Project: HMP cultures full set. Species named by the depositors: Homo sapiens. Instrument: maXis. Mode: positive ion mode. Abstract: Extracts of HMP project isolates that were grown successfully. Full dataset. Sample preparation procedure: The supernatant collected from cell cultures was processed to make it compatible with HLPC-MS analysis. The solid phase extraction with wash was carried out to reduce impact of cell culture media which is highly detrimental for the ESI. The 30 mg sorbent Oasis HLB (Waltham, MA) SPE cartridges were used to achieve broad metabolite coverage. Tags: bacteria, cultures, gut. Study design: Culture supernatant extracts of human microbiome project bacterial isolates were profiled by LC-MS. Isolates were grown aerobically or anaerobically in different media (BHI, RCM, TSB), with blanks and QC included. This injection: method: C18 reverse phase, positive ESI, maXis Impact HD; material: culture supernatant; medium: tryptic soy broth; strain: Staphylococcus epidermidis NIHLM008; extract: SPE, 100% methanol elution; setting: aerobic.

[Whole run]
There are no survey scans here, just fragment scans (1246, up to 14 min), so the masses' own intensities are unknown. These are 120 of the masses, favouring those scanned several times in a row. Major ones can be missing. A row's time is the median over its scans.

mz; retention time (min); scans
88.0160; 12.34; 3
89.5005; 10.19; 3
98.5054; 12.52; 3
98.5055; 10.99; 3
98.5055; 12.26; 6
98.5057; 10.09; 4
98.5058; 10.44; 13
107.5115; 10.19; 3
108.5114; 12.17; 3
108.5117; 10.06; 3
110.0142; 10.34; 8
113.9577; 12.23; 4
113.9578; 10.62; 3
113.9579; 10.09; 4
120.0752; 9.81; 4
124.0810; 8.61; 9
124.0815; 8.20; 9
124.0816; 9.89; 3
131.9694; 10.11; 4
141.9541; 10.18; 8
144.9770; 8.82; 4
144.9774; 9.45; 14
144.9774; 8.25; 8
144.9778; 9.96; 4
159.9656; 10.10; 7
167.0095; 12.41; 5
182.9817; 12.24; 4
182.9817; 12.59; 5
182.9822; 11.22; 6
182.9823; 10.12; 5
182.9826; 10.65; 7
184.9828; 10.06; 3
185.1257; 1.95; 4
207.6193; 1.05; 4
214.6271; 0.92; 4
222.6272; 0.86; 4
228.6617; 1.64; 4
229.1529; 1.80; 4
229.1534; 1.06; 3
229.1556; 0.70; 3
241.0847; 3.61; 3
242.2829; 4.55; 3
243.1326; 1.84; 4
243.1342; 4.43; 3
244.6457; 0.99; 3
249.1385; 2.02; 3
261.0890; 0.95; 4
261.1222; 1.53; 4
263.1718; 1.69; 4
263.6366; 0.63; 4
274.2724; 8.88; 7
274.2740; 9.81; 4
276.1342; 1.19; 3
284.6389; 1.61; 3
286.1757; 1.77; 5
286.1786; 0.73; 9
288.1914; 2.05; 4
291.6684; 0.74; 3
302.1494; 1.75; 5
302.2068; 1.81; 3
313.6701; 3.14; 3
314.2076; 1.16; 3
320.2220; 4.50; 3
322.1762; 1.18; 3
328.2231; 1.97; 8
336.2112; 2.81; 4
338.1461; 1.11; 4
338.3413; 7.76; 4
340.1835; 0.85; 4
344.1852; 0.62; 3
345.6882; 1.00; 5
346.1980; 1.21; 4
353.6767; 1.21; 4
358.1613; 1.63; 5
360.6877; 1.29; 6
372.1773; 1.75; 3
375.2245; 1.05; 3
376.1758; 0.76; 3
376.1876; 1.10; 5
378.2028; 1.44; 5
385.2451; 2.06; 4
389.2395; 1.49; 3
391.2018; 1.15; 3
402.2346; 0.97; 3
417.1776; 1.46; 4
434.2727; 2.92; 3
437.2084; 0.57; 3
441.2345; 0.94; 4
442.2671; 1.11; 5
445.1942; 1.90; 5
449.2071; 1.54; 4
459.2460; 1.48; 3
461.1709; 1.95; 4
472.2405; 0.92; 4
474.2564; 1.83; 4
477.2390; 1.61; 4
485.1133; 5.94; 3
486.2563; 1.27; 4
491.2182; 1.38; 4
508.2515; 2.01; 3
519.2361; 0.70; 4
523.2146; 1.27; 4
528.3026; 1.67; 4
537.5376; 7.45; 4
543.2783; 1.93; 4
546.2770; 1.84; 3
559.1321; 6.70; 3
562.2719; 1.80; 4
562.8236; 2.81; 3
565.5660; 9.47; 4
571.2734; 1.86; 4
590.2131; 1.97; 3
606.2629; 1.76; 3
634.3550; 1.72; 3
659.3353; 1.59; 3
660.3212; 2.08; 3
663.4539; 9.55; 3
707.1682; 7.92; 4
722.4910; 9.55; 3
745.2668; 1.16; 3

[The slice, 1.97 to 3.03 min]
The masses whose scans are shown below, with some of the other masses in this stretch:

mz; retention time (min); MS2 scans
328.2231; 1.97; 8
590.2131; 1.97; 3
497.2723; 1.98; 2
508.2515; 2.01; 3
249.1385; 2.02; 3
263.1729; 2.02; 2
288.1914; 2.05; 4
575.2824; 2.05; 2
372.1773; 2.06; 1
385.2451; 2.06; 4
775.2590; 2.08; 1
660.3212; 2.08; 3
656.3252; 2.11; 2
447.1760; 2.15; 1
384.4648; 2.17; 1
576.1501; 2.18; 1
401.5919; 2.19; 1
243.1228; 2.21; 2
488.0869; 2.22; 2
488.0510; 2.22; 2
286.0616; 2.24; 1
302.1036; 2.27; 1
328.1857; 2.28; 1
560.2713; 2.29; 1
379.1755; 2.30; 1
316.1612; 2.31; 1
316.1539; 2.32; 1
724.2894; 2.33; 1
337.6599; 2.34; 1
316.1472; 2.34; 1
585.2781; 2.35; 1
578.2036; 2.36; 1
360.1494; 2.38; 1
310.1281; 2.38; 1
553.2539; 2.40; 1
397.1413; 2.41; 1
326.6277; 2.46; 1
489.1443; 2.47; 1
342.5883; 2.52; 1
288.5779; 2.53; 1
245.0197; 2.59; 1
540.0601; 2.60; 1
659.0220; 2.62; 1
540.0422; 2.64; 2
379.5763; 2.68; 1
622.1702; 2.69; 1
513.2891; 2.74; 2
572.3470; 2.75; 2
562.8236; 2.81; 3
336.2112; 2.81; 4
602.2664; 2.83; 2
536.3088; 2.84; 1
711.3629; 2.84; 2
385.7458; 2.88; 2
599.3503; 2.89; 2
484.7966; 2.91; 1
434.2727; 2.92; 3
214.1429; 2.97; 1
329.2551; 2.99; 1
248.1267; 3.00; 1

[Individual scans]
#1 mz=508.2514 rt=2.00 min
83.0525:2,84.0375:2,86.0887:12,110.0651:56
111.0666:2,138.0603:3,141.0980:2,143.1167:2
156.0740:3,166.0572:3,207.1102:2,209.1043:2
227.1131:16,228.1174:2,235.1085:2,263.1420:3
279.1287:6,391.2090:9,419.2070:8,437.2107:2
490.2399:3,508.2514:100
Best ion formula, uncertain: C22H34N7O7+. This scan alone may not settle the call.

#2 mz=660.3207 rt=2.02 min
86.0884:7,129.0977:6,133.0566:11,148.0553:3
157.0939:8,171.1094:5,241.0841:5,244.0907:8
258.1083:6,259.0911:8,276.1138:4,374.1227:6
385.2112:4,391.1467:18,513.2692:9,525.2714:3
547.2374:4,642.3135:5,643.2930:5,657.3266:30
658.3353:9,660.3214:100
Likely formula C27H45N7O12 ([M+H]+, ion C27H46N7O12+). Confidence 0.96. Class: Polypeptides.
Peak assignments:
  374.1227 C8H20N7O10+
  385.2112 C22H29N2O4+
  525.2714 C21H41N4O11+
  643.2930 C27H43N6O12+ (NH3 lost)
  660.3214 C27H46N7O12+ precursor

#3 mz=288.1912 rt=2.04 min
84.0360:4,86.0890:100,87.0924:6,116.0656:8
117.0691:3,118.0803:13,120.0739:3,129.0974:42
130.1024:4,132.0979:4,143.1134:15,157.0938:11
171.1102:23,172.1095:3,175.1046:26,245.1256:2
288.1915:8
Best ion formula, uncertain: C13H26N3O4+. This scan alone may not settle the call. Some main peaks are unassigned, so the spectrum may be mixed.

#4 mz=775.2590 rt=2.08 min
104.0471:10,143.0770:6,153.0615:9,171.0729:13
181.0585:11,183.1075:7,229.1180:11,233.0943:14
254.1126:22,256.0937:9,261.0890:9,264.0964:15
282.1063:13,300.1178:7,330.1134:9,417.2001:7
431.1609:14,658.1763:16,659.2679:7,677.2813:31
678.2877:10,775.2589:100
Precursor loses H3PO4 to 677.2813.

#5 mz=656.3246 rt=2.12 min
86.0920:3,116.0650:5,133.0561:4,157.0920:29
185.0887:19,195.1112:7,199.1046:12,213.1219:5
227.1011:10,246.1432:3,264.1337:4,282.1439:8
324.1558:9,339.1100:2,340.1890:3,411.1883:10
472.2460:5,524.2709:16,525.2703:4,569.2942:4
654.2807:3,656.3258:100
Likely formula C28H45N7O11 ([M+H]+, ion C28H46N7O11+). Confidence 0.93. Class: Polypeptides.
Peak assignments:
  195.1112 C10H15N2O2+
  199.1046 C4H15N4O5+
  213.1219 C10H17N2O3+
  227.1011 C10H15N2O4+
  246.1432 C10H20N3O4+
  264.1337 C13H18N3O3+
  411.1883 C18H27N4O7+
  524.2709 C24H38N5O8+
  656.3258 C28H46N7O11+ precursor
Ranked candidates for C28H45N7O11 [M+H]+:
  0.28 CCC(C)C(NC(=O)C(CCC(=O)O)NC(=O)C1CCCN1C(=O)C1CCCN1C(=O)C(N)CO)C(=O)NC(CC(N)=O)C(=O)O
  0.72 none of these

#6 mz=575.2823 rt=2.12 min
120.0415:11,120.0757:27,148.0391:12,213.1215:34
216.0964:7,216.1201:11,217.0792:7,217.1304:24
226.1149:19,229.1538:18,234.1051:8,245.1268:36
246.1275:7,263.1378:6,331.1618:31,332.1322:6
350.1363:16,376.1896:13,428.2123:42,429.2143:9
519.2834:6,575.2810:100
Tentatively NC(=O)CCC(NC(=O)C1CCCN1C(=O)C1CCCN1C(=O)C(N)Cc1ccccc1)C(=O)NC(CO)C(=O)O or a related isomer (C27H38N6O8, [M+H]+). Confidence 0.70. Class: Polypeptides.
Peak assignments:
  120.0757 C3H10N3O2+
  148.0391 C8H6NO2+
  216.0964 C8H14N3O4+
  217.0792 C6H11N5O4+•
  226.1149 C5H16N5O5+
  229.1538 C11H21N2O3+
  245.1268 C14H17N2O2+
  263.1378 C14H19N2O3+
  376.1896 C24H26NO3+
  428.2123 C18H30N5O7+
  519.2834 C26H39N4O7+ (CN2O lost)
  575.2810 C27H39N6O8+ precursor

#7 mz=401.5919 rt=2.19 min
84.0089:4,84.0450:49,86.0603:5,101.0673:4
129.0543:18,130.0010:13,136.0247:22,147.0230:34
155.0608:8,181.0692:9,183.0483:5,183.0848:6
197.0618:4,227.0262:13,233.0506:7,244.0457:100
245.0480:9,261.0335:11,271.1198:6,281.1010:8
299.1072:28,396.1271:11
Low-mass fragments fit 86.0603 C4H8NO+, 84.0450 C4H6NO+.

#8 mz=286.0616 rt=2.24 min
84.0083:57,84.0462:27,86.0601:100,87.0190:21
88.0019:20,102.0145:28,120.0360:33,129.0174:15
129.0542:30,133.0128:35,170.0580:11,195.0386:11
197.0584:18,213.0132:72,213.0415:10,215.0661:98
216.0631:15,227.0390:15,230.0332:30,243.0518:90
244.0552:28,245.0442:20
Low-mass fragments fit 86.0601 C4H8NO+, 84.0083 C3H2NO2+.

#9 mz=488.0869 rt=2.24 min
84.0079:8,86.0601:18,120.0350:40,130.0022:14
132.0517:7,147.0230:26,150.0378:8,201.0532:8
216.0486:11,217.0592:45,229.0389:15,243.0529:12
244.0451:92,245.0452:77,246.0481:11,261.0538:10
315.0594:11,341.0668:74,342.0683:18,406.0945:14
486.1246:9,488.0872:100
Low-mass fragments fit 86.0601 C4H8NO+, 84.0079 C3H2NO2+.

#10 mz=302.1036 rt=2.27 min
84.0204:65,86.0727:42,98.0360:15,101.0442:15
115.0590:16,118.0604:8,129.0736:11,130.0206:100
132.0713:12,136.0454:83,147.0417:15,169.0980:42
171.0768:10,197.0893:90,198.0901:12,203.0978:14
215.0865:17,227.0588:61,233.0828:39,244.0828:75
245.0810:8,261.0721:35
No annotation.

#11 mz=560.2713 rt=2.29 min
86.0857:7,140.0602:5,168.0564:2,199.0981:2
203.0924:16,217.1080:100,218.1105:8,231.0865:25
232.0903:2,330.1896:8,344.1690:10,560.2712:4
Tentatively CC(N)C(=O)N1CCCC1C(=O)NC(Cc1ccccc1)C(=O)N1CCCC1C(=O)NC(CCC(=O)O)C(=O)O or a related isomer (C27H37N5O8, [M+H]+). This scan alone may not settle the call. Confidence 0.69.

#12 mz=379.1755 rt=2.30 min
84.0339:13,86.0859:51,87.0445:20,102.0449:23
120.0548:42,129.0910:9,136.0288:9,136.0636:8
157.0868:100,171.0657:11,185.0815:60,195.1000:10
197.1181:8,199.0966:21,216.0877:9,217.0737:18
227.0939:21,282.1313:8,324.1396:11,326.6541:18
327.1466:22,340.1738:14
Low-mass fragments fit 87.0445 C4H7O2+.

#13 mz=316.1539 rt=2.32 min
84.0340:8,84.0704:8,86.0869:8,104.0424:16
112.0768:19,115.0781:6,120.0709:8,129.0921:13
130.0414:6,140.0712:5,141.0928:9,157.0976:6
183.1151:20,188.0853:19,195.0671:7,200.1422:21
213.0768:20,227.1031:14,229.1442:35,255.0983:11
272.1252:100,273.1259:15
Tentative formulas, best first: C18H22NO4+, score 0.91. If right, neutral C18H21NO4, [M+H]+. If C18H22NO4+: fragment formulas: 272.1252 C16H18NO3+, 200.1422 C14H18N+, 183.1151 C14H15+, 140.0712 C7H10NO2+.

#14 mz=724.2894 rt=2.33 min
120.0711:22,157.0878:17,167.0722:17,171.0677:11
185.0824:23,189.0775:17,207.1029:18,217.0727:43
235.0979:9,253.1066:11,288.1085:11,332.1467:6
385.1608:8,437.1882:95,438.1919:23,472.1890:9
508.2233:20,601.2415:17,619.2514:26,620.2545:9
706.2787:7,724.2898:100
Tentative formulas, best first: C45H42NO8+, score 0.66; C37H46N3O10S+, score 0.11. If right, neutral C45H41NO8, [M+H]+. If C45H42NO8+: assigned ions: 706.2787 C45H40NO7+, 508.2233 C36H30NO2+, 472.1890 C32H26NO3+, 437.1882 C33H25O+, 385.1608 C22H25O6+, 332.1467 C18H22NO5+, 288.1085 C12H18NO7+, 253.1066 C13H17O5+.

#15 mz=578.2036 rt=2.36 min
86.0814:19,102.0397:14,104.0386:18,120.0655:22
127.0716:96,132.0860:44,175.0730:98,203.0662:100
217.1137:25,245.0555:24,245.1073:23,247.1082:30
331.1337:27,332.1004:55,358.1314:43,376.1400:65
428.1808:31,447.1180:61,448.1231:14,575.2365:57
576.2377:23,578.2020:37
Low-mass fragments fit 120.0655 C4H10NO3+.

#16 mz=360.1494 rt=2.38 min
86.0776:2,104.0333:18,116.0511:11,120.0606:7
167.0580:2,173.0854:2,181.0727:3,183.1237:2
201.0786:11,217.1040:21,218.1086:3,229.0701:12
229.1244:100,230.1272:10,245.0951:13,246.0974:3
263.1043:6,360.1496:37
Low-mass fragments fit 104.0333 C3H6NO3+.

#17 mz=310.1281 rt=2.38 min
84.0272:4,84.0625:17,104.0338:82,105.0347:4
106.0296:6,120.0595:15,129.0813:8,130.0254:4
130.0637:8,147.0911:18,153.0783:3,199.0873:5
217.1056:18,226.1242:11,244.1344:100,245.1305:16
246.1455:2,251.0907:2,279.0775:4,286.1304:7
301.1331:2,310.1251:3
Low-mass fragments fit 147.0911 C9H11N2+, 104.0338 C3H6NO3+.

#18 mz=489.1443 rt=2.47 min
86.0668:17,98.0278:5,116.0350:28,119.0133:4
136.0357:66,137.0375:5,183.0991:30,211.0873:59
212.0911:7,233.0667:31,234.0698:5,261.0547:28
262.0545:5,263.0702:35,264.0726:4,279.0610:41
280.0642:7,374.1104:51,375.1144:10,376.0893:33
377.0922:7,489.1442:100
Tentative formulas, best first: C22H25N4O7S+, score 0.18.

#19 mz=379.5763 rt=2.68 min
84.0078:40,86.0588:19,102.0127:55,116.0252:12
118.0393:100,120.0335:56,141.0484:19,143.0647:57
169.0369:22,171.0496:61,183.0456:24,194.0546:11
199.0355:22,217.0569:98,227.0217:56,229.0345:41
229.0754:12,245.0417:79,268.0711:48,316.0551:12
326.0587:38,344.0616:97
Low-mass fragments fit 86.0588 C4H8NO+, 84.0078 C3H2NO2+.

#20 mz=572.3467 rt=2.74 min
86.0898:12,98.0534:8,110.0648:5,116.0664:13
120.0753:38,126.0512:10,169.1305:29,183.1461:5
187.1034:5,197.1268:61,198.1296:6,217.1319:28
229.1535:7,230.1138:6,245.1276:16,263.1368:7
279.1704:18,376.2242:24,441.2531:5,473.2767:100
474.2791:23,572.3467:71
Tentatively CC(C)CC(NC(=O)C(Cc1ccccc1)NC(=O)C1CCCN1C(=O)C1CCCN1C(=O)C(N)C(C)C)C(=O)O or a related isomer (C30H45N5O6, [M+H]+). Confidence 0.53.
Peak assignments:
  120.0753 C3H10N3O2+
  217.1319 C13H17N2O+
  229.1535 C11H21N2O3+
  230.1138 C9H16N3O4+
  245.1276 C14H17N2O2+
  279.1704 C15H23N2O3+
  441.2531 C29H33N2O2+
  473.2767 C25H37N4O5+ (C5H9NO lost)
  572.3467 C30H46N5O6+ precursor

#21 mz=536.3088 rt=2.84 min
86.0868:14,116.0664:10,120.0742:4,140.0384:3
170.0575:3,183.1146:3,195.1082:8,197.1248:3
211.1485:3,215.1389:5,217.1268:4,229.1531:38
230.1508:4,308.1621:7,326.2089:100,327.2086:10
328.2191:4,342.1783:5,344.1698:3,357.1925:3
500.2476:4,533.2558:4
Likely formula C26H41N5O7 ([M+H]+, ion C26H42N5O7+). Confidence 0.91. Class: Polypeptides. This scan alone may not settle the call.
Peak assignments:
  195.1082 C5H15N4O4+
  215.1389 C10H19N2O3+
  229.1531 C11H21N2O3+
  328.2191 C11H30N5O6+
Ranked candidates for C26H41N5O7 [M+H]+:
  0.09 CCC(C)C(NC(=O)C1CCCN1C(=O)C1CCCN1C(=O)C(NC(=O)C1CCC(=O)N1)C(C)C)C(=O)O (in silico)
  0.06 CC(C)CC(NC(=O)C1CCCN1C(=O)C1CCCN1C(=O)C(NC(=O)C1CCC(=O)N1)C(C)C)C(=O)O (in silico)
  0.85 none of these

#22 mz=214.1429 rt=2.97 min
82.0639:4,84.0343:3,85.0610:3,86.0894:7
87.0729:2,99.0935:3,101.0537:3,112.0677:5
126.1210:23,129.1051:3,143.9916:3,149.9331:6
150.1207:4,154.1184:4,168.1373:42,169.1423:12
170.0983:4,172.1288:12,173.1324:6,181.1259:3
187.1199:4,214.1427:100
Likely formula C11H19NO3 ([M+H]+, ion C11H20NO3+).

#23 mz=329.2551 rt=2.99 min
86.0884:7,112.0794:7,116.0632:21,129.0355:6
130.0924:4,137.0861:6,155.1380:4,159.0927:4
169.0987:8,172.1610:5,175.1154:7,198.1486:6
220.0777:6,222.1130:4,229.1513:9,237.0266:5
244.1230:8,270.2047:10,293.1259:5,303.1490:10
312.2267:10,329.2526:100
Best ion formula, uncertain: C16H33N4O3+. This scan alone may not settle the call.

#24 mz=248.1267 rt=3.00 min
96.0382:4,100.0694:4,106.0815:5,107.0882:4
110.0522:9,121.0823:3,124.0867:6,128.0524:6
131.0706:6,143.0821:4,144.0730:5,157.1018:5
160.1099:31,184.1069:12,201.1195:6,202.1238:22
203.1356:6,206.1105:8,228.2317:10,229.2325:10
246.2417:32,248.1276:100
Best ion formula, uncertain: C14H18NO3+. This scan alone may not settle the call.

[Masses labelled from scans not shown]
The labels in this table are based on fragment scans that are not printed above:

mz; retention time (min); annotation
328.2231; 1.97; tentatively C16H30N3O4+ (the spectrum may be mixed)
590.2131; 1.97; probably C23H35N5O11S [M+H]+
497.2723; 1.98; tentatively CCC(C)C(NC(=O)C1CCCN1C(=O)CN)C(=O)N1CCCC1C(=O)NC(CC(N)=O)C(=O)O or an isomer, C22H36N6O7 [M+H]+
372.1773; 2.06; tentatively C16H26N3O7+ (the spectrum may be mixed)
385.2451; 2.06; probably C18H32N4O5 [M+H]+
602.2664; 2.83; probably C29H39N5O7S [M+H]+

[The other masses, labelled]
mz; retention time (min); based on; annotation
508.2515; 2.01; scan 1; tentatively C22H34N7O7+
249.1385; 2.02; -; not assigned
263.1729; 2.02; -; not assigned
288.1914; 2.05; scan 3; tentatively C13H26N3O4+ (the spectrum may be mixed)
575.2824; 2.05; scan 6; tentatively NC(=O)CCC(NC(=O)C1CCCN1C(=O)C1CCCN1C(=O)C(N)Cc1ccccc1)C(=O)NC(CO)C(=O)O or an isomer, C27H38N6O8 [M+H]+
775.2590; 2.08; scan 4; not assigned
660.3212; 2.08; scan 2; probably C27H45N7O12 [M+H]+
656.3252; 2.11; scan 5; probably C28H45N7O11 [M+H]+
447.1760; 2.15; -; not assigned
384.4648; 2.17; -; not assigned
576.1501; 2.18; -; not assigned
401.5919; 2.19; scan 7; not assigned
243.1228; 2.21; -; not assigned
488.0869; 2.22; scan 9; not assigned
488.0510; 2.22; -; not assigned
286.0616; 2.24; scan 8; not assigned
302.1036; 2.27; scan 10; not assigned
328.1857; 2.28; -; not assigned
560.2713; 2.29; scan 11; tentatively CC(N)C(=O)N1CCCC1C(=O)NC(Cc1ccccc1)C(=O)N1CCCC1C(=O)NC(CCC(=O)O)C(=O)O or an isomer, C27H37N5O8 [M+H]+
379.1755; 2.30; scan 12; not assigned
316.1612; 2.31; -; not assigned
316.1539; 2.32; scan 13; not assigned
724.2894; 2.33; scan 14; not assigned
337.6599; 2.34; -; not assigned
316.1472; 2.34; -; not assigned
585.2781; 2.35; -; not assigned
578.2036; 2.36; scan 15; not assigned
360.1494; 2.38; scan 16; not assigned
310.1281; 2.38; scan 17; not assigned
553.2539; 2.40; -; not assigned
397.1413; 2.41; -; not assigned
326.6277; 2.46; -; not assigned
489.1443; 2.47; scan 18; not assigned
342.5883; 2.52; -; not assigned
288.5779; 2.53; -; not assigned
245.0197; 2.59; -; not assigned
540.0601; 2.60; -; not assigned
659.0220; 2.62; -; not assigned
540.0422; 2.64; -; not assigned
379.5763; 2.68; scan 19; not assigned
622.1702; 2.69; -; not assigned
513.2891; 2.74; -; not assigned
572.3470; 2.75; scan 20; tentatively CC(C)CC(NC(=O)C(Cc1ccccc1)NC(=O)C1CCCN1C(=O)C1CCCN1C(=O)C(N)C(C)C)C(=O)O or an isomer, C30H45N5O6 [M+H]+
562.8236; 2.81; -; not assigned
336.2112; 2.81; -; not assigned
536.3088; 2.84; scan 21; probably C26H41N5O7 [M+H]+
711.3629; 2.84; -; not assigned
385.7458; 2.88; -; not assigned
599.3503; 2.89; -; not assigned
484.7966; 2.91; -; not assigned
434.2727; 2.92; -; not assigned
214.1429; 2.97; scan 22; probably C11H19NO3 [M+H]+
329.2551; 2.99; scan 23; tentatively C16H33N4O3+
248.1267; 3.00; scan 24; tentatively C14H18NO3+